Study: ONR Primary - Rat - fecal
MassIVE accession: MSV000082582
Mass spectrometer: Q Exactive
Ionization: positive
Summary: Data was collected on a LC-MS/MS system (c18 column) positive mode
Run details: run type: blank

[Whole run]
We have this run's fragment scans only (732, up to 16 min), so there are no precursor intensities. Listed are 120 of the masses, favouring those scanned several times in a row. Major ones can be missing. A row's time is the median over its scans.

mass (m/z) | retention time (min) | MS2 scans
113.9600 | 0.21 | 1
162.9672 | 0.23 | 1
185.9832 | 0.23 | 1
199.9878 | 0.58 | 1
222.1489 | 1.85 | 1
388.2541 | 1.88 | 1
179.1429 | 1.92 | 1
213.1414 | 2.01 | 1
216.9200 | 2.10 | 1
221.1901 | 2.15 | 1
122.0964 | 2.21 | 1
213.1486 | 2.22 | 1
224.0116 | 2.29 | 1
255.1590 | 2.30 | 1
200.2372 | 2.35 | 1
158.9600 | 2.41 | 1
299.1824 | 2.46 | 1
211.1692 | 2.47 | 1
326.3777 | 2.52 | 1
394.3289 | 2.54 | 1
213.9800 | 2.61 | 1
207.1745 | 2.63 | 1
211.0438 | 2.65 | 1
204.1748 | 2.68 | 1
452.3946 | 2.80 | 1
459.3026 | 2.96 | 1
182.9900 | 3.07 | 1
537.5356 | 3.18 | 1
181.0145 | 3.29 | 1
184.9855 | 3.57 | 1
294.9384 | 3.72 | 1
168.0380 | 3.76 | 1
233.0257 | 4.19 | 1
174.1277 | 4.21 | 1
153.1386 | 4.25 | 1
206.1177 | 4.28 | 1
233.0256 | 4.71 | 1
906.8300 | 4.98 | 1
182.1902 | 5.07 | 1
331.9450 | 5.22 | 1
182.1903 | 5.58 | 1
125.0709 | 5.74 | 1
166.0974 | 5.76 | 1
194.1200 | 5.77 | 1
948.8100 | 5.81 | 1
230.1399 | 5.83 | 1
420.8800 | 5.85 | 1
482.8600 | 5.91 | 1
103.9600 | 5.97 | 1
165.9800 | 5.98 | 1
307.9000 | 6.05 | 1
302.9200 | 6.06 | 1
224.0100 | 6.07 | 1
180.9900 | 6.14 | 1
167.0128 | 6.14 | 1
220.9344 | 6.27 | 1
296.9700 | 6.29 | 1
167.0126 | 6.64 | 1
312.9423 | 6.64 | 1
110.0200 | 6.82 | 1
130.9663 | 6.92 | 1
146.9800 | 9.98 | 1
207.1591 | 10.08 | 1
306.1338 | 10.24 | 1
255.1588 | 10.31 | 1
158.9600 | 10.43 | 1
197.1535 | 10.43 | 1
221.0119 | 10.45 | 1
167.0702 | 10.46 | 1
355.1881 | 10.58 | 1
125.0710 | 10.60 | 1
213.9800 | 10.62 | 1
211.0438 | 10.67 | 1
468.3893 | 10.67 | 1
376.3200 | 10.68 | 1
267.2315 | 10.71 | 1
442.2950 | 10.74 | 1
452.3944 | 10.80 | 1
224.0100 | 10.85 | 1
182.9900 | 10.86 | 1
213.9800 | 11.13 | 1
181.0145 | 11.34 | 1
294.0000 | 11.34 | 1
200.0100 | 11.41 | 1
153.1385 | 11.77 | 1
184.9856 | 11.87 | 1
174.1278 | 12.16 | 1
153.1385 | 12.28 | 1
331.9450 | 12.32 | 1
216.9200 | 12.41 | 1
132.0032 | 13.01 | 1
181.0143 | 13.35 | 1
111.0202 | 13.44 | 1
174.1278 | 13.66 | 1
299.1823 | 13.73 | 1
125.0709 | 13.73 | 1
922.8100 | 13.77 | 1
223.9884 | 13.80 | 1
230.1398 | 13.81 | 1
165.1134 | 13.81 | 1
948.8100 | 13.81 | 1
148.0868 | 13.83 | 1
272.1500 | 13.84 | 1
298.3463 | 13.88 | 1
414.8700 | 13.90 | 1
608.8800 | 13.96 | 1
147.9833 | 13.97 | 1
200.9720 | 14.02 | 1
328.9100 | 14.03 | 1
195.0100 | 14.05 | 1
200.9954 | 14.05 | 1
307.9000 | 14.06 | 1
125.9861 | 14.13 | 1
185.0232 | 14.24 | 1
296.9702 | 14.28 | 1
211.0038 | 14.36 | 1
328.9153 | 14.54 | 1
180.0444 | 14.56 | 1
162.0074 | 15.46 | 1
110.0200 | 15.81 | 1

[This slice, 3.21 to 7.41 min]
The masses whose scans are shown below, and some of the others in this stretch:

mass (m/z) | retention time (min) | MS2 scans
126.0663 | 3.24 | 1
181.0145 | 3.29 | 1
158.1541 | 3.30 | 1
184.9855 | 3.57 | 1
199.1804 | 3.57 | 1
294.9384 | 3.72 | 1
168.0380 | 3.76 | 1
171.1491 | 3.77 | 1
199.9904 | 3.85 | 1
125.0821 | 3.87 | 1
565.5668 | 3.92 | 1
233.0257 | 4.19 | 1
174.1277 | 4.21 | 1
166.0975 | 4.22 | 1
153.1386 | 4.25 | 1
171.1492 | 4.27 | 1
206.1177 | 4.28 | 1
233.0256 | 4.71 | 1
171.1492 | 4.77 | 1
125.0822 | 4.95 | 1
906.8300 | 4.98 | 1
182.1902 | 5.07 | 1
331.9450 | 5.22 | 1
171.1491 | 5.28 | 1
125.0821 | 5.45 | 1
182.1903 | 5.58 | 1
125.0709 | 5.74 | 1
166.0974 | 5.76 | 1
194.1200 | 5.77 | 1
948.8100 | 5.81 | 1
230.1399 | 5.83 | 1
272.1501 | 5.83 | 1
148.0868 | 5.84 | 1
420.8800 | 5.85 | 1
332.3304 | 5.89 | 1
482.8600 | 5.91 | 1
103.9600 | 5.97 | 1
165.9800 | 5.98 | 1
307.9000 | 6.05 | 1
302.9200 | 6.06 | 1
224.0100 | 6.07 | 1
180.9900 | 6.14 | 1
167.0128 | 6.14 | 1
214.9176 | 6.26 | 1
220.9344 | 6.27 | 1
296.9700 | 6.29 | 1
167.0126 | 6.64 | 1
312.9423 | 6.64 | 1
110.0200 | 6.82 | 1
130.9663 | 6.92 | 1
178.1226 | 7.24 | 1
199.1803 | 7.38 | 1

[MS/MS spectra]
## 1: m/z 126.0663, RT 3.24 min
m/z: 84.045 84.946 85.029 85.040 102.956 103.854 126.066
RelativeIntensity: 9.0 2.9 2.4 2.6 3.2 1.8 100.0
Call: C5H8N3O+; most likely C5H7N3O as [M+H]+. No structure assigned. A better scan would help confirm this.
Annotated peaks: m/z 84.045 C4H6NO+ loss of CH2N2; m/z 85.040 C3H5N2O+ loss of C2H3N; m/z 126.066 C5H8N3O+ (precursor)
Possible structures for C5H7N3O [M+H]+ (probability): 2-amino-4-hydroxy-6-methylpyrimidine, Cc1cc(O)nc(N)n1: 43%; something else: 57%

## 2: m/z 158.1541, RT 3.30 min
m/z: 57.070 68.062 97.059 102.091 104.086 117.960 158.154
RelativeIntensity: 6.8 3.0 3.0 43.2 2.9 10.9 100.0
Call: C9H20NO+; most likely C9H19NO as [M+H]+. No structure assigned.
Annotated peaks: m/z 57.070 C4H9+; m/z 102.091 C5H12NO+ loss of C4H8; m/z 158.154 C9H20NO+ (precursor)

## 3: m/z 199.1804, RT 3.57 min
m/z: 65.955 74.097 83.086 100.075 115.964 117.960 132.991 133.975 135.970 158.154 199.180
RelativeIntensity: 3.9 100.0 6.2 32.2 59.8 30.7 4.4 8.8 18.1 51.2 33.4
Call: Ion formula C11H23N2O+; adduct and structure open.
Annotated peaks: m/z 74.097 C4H12N+; m/z 83.086 C6H11+; m/z 100.075 C5H10NO+ loss of C6H13N; m/z 158.154 C9H20NO+ loss of C2H3N; m/z 199.180 C11H23N2O+ (precursor)

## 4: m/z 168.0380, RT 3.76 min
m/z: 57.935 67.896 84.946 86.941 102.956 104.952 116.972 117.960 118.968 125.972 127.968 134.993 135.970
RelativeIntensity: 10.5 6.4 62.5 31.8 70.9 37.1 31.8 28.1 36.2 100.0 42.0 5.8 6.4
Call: Likely inorganic or metal-containing ion.

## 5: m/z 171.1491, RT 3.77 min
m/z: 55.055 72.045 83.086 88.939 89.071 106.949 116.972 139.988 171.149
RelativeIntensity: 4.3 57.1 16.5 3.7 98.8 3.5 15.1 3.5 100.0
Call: C9H19N2O+; most likely C9H18N2O as [M+H]+. No structure assigned.
Annotated peaks: m/z 55.055 C4H7+; m/z 72.045 C3H6NO+ loss of C6H13N; m/z 83.086 C6H11+ loss of C3H8N2O; m/z 89.071 C3H9N2O+ loss of C6H10; m/z 171.149 C9H19N2O+ (precursor)
Possible structures for C9H18N2O [M+H]+ (probability): 3-Cyclohexyl-1,1-dimethylurea, CN(C)C(=O)NC1CCCCC1: 26%; something else: 74%

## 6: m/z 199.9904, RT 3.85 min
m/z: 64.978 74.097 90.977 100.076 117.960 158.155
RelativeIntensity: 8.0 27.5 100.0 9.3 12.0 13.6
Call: Likely inorganic or metal-containing ion.

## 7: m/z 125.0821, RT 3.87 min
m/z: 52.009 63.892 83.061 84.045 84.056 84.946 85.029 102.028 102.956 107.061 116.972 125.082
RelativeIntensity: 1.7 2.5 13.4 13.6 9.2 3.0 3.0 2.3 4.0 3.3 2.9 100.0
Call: Ion formula probably C5H9N4+.

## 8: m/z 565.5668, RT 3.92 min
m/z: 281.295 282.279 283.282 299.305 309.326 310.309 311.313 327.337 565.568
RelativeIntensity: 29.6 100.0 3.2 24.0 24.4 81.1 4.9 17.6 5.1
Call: Tentatively N-[2-(hexadecanoylamino)ethyl]octadecanamide, CCCCCCCCCCCCCCCCCC(=O)NCCNC(=O)CCCCCCCCCCCCCCC or a related isomer (C36H72N2O2, [M+H]+). Class: Fatty Acyls.
Annotated peaks: m/z 281.295 C18H37N2+; m/z 282.279 C18H36NO+; m/z 299.305 C18H39N2O+; m/z 309.326 C20H41N2+; m/z 310.309 C20H40NO+; m/z 327.337 C20H43N2O+; m/z 565.568 C36H73N2O2+ (precursor)
Possible structures for C36H72N2O2 [M+H]+ (probability): N-[2-(hexadecanoylamino)ethyl]octadecanamide, CCCCCCCCCCCCCCCCCC(=O)NCCNC(=O)CCCCCCCCCCCCCCC: 43%; something else: 57%

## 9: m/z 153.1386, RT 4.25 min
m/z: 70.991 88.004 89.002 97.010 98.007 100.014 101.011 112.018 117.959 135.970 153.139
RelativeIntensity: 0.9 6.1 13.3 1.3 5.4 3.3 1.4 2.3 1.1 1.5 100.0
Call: Ion formula C9H17N2+; adduct and structure open. Another ion of the same compound would help confirm this.

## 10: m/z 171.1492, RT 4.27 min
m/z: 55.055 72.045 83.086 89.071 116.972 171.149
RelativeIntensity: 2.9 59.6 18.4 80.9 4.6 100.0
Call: C9H19N2O+; most likely C9H18N2O as [M+H]+. No structure assigned.
Annotated peaks: m/z 72.045 C3H6NO+ loss of C6H13N; m/z 83.086 C6H11+ loss of C3H8N2O; m/z 89.071 C3H9N2O+ loss of C6H10; m/z 171.149 C9H19N2O+ (precursor)
Possible structures for C9H18N2O [M+H]+ (probability): 3-Cyclohexyl-1,1-dimethylurea, CN(C)C(=O)NC1CCCCC1: 14%; something else: 86%

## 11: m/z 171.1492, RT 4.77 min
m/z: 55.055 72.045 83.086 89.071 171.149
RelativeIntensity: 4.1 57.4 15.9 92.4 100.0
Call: C9H19N2O+; most likely C9H18N2O as [M+H]+. No structure assigned.
Annotated peaks: m/z 55.055 C4H7+; m/z 72.045 C3H6NO+ loss of C6H13N; m/z 83.086 C6H11+ loss of C3H8N2O; m/z 89.071 C3H9N2O+ loss of C6H10; m/z 171.149 C9H19N2O+ (precursor)
Possible structures for C9H18N2O [M+H]+ (probability): 3-Cyclohexyl-1,1-dimethylurea, CN(C)C(=O)NC1CCCCC1: 14%; something else: 86%

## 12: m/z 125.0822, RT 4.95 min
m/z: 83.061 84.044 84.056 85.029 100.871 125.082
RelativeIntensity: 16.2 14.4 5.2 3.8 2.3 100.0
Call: Ion formula C5H9N4+; adduct and structure open.
Annotated peaks: m/z 83.061 C4H7N2+ loss of CH2N2; m/z 84.056 C3H6N3+ loss of C2H3N; m/z 125.082 C5H9N4+ (precursor)

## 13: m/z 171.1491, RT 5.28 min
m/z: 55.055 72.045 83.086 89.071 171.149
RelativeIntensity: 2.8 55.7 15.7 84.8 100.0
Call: C9H19N2O+; most likely C9H18N2O as [M+H]+. No structure assigned.
Annotated peaks: m/z 72.045 C3H6NO+ loss of C6H13N; m/z 83.086 C6H11+ loss of C3H8N2O; m/z 89.071 C3H9N2O+ loss of C6H10; m/z 171.149 C9H19N2O+ (precursor)
Possible structures for C9H18N2O [M+H]+ (probability): 3-Cyclohexyl-1,1-dimethylurea, CN(C)C(=O)NC1CCCCC1: 14%; something else: 86%

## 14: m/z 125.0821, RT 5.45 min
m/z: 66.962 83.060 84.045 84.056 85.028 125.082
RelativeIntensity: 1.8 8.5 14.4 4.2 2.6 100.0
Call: C5H9N4+; most likely C5H8N4 as [M+H]+. No structure assigned.

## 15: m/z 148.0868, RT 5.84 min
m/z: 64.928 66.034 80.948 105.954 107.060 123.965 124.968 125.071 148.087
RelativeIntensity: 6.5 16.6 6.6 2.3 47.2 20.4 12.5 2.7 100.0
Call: Ion formula C8H10N3+; adduct and structure open.
Annotated peaks: m/z 66.034 C4H4N+ loss of C4H6N2; m/z 107.060 C6H7N2+ loss of C2H3N; m/z 148.087 C8H10N3+ (precursor)

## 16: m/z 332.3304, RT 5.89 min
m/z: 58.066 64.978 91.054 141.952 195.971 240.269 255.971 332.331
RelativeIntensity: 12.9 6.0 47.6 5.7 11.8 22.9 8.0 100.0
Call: [M]+ of C23H42N: Benzyl-dimethyl-tetradecylammonium, CCCCCCCCCCCCCC[N+](C)(C)Cc1ccccc1, or an isomer much like it.
Annotated peaks: m/z 58.066 C3H8N+; m/z 91.054 C7H7+; m/z 240.269 C16H34N+ loss of C7H8; m/z 332.331 C23H42N+ (precursor)

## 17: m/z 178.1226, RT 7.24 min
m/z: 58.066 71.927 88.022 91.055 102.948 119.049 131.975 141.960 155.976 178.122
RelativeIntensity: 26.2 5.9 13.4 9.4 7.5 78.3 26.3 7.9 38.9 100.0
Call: Ion formula C11H16NO+; adduct and structure open.
Annotated peaks: m/z 58.066 C3H8N+; m/z 91.055 C7H7+ loss of C4H9NO; m/z 119.049 C8H7O+ loss of C3H9N; m/z 178.122 C11H16NO+ (precursor)
Possible structures for C11H16NO [M]+ (probability): trimethyl(phenacyl)azanium, C[N+](C)(C)CC(=O)c1ccccc1: 23%; (3-formylphenyl)methyl-trimethylazanium, C[N+](C)(C)Cc1cccc(C=O)c1: 18%; (2-formylphenyl)methyl-trimethylazanium, C[N+](C)(C)Cc1ccccc1C=O: 17%; (4-formylphenyl)methyl-trimethylazanium, C[N+](C)(C)Cc1ccc(C=O)cc1: 4%; something else: 38%

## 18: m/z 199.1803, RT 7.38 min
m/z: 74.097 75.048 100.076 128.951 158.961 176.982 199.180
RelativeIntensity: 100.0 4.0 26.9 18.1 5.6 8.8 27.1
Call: C11H23N2O+; most likely C11H22N2O as [M+H]+. No structure assigned.
Annotated peaks: m/z 74.097 C4H12N+; m/z 100.076 C5H10NO+ loss of C6H13N; m/z 199.180 C11H23N2O+ (precursor)
Possible structures for C11H22N2O [M+H]+ (probability): 3-cyclohexyl-1,1-diethylurea, CCN(CC)C(=O)NC1CCCCC1: 10%; something else: 90%

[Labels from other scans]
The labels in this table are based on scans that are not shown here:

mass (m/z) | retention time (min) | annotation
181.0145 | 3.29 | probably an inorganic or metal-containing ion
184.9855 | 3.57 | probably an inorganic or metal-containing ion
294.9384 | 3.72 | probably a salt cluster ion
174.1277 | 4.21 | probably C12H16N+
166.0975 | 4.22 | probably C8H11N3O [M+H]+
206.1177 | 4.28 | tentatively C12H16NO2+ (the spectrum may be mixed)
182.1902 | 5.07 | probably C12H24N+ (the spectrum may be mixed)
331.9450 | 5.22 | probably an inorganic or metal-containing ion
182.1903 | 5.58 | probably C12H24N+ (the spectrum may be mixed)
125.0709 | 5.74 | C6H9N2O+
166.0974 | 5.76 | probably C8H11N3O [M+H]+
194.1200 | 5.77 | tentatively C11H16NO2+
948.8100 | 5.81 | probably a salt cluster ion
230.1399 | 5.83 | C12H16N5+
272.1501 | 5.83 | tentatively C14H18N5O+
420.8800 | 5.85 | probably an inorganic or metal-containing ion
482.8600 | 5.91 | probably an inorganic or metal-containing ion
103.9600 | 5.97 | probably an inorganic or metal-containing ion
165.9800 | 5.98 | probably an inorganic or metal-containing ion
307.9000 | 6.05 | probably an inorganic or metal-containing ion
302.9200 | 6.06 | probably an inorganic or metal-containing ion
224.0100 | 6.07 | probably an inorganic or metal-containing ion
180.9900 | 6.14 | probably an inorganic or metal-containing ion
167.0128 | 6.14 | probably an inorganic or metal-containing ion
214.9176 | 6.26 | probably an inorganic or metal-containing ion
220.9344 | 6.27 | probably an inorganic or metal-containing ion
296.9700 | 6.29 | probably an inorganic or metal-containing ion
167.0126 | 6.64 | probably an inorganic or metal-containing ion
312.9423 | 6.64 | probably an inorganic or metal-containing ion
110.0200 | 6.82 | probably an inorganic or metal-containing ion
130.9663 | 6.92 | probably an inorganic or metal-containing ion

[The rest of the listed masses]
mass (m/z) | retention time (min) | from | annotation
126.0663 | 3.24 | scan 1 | probably C5H7N3O [M+H]+
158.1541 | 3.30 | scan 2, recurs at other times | probably C9H19NO [M+H]+ (perhaps background, or a peak's tail)
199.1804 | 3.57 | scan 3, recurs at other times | C11H23N2O+ (perhaps background, or a peak's tail)
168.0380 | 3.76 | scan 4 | probably an inorganic or metal-containing ion
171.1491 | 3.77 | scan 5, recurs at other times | probably C9H18N2O [M+H]+ (perhaps background, or a peak's tail)
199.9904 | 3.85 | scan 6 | probably an inorganic or metal-containing ion
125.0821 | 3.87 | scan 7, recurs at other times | tentatively C5H9N4+ (perhaps background, or a peak's tail)
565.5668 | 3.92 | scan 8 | tentatively N-[2-(hexadecanoylamino)ethyl]octadecanamide or an isomer, C36H72N2O2 [M+H]+, usually a lab contaminant
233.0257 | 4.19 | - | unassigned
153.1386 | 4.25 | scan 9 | probably C9H17N2+
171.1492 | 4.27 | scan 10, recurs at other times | probably C9H18N2O [M+H]+ (perhaps background, or a peak's tail)
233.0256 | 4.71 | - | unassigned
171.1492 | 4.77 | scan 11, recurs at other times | probably C9H18N2O [M+H]+ (perhaps background, or a peak's tail)
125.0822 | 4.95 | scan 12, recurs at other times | C5H9N4+ (perhaps background, or a peak's tail)
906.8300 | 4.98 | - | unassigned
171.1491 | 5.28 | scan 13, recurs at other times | probably C9H18N2O [M+H]+ (perhaps background, or a peak's tail)
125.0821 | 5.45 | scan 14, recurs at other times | probably C5H8N4 [M+H]+ (perhaps background, or a peak's tail)
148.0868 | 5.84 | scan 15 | C8H10N3+
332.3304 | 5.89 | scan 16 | Benzyl-dimethyl-tetradecylammonium or an isomer, C23H42N [M]+, usually a lab contaminant
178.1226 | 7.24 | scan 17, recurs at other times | C11H16NO+ (perhaps background, or a peak's tail)
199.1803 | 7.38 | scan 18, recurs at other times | probably C11H22N2O [M+H]+ (perhaps background, or a peak's tail)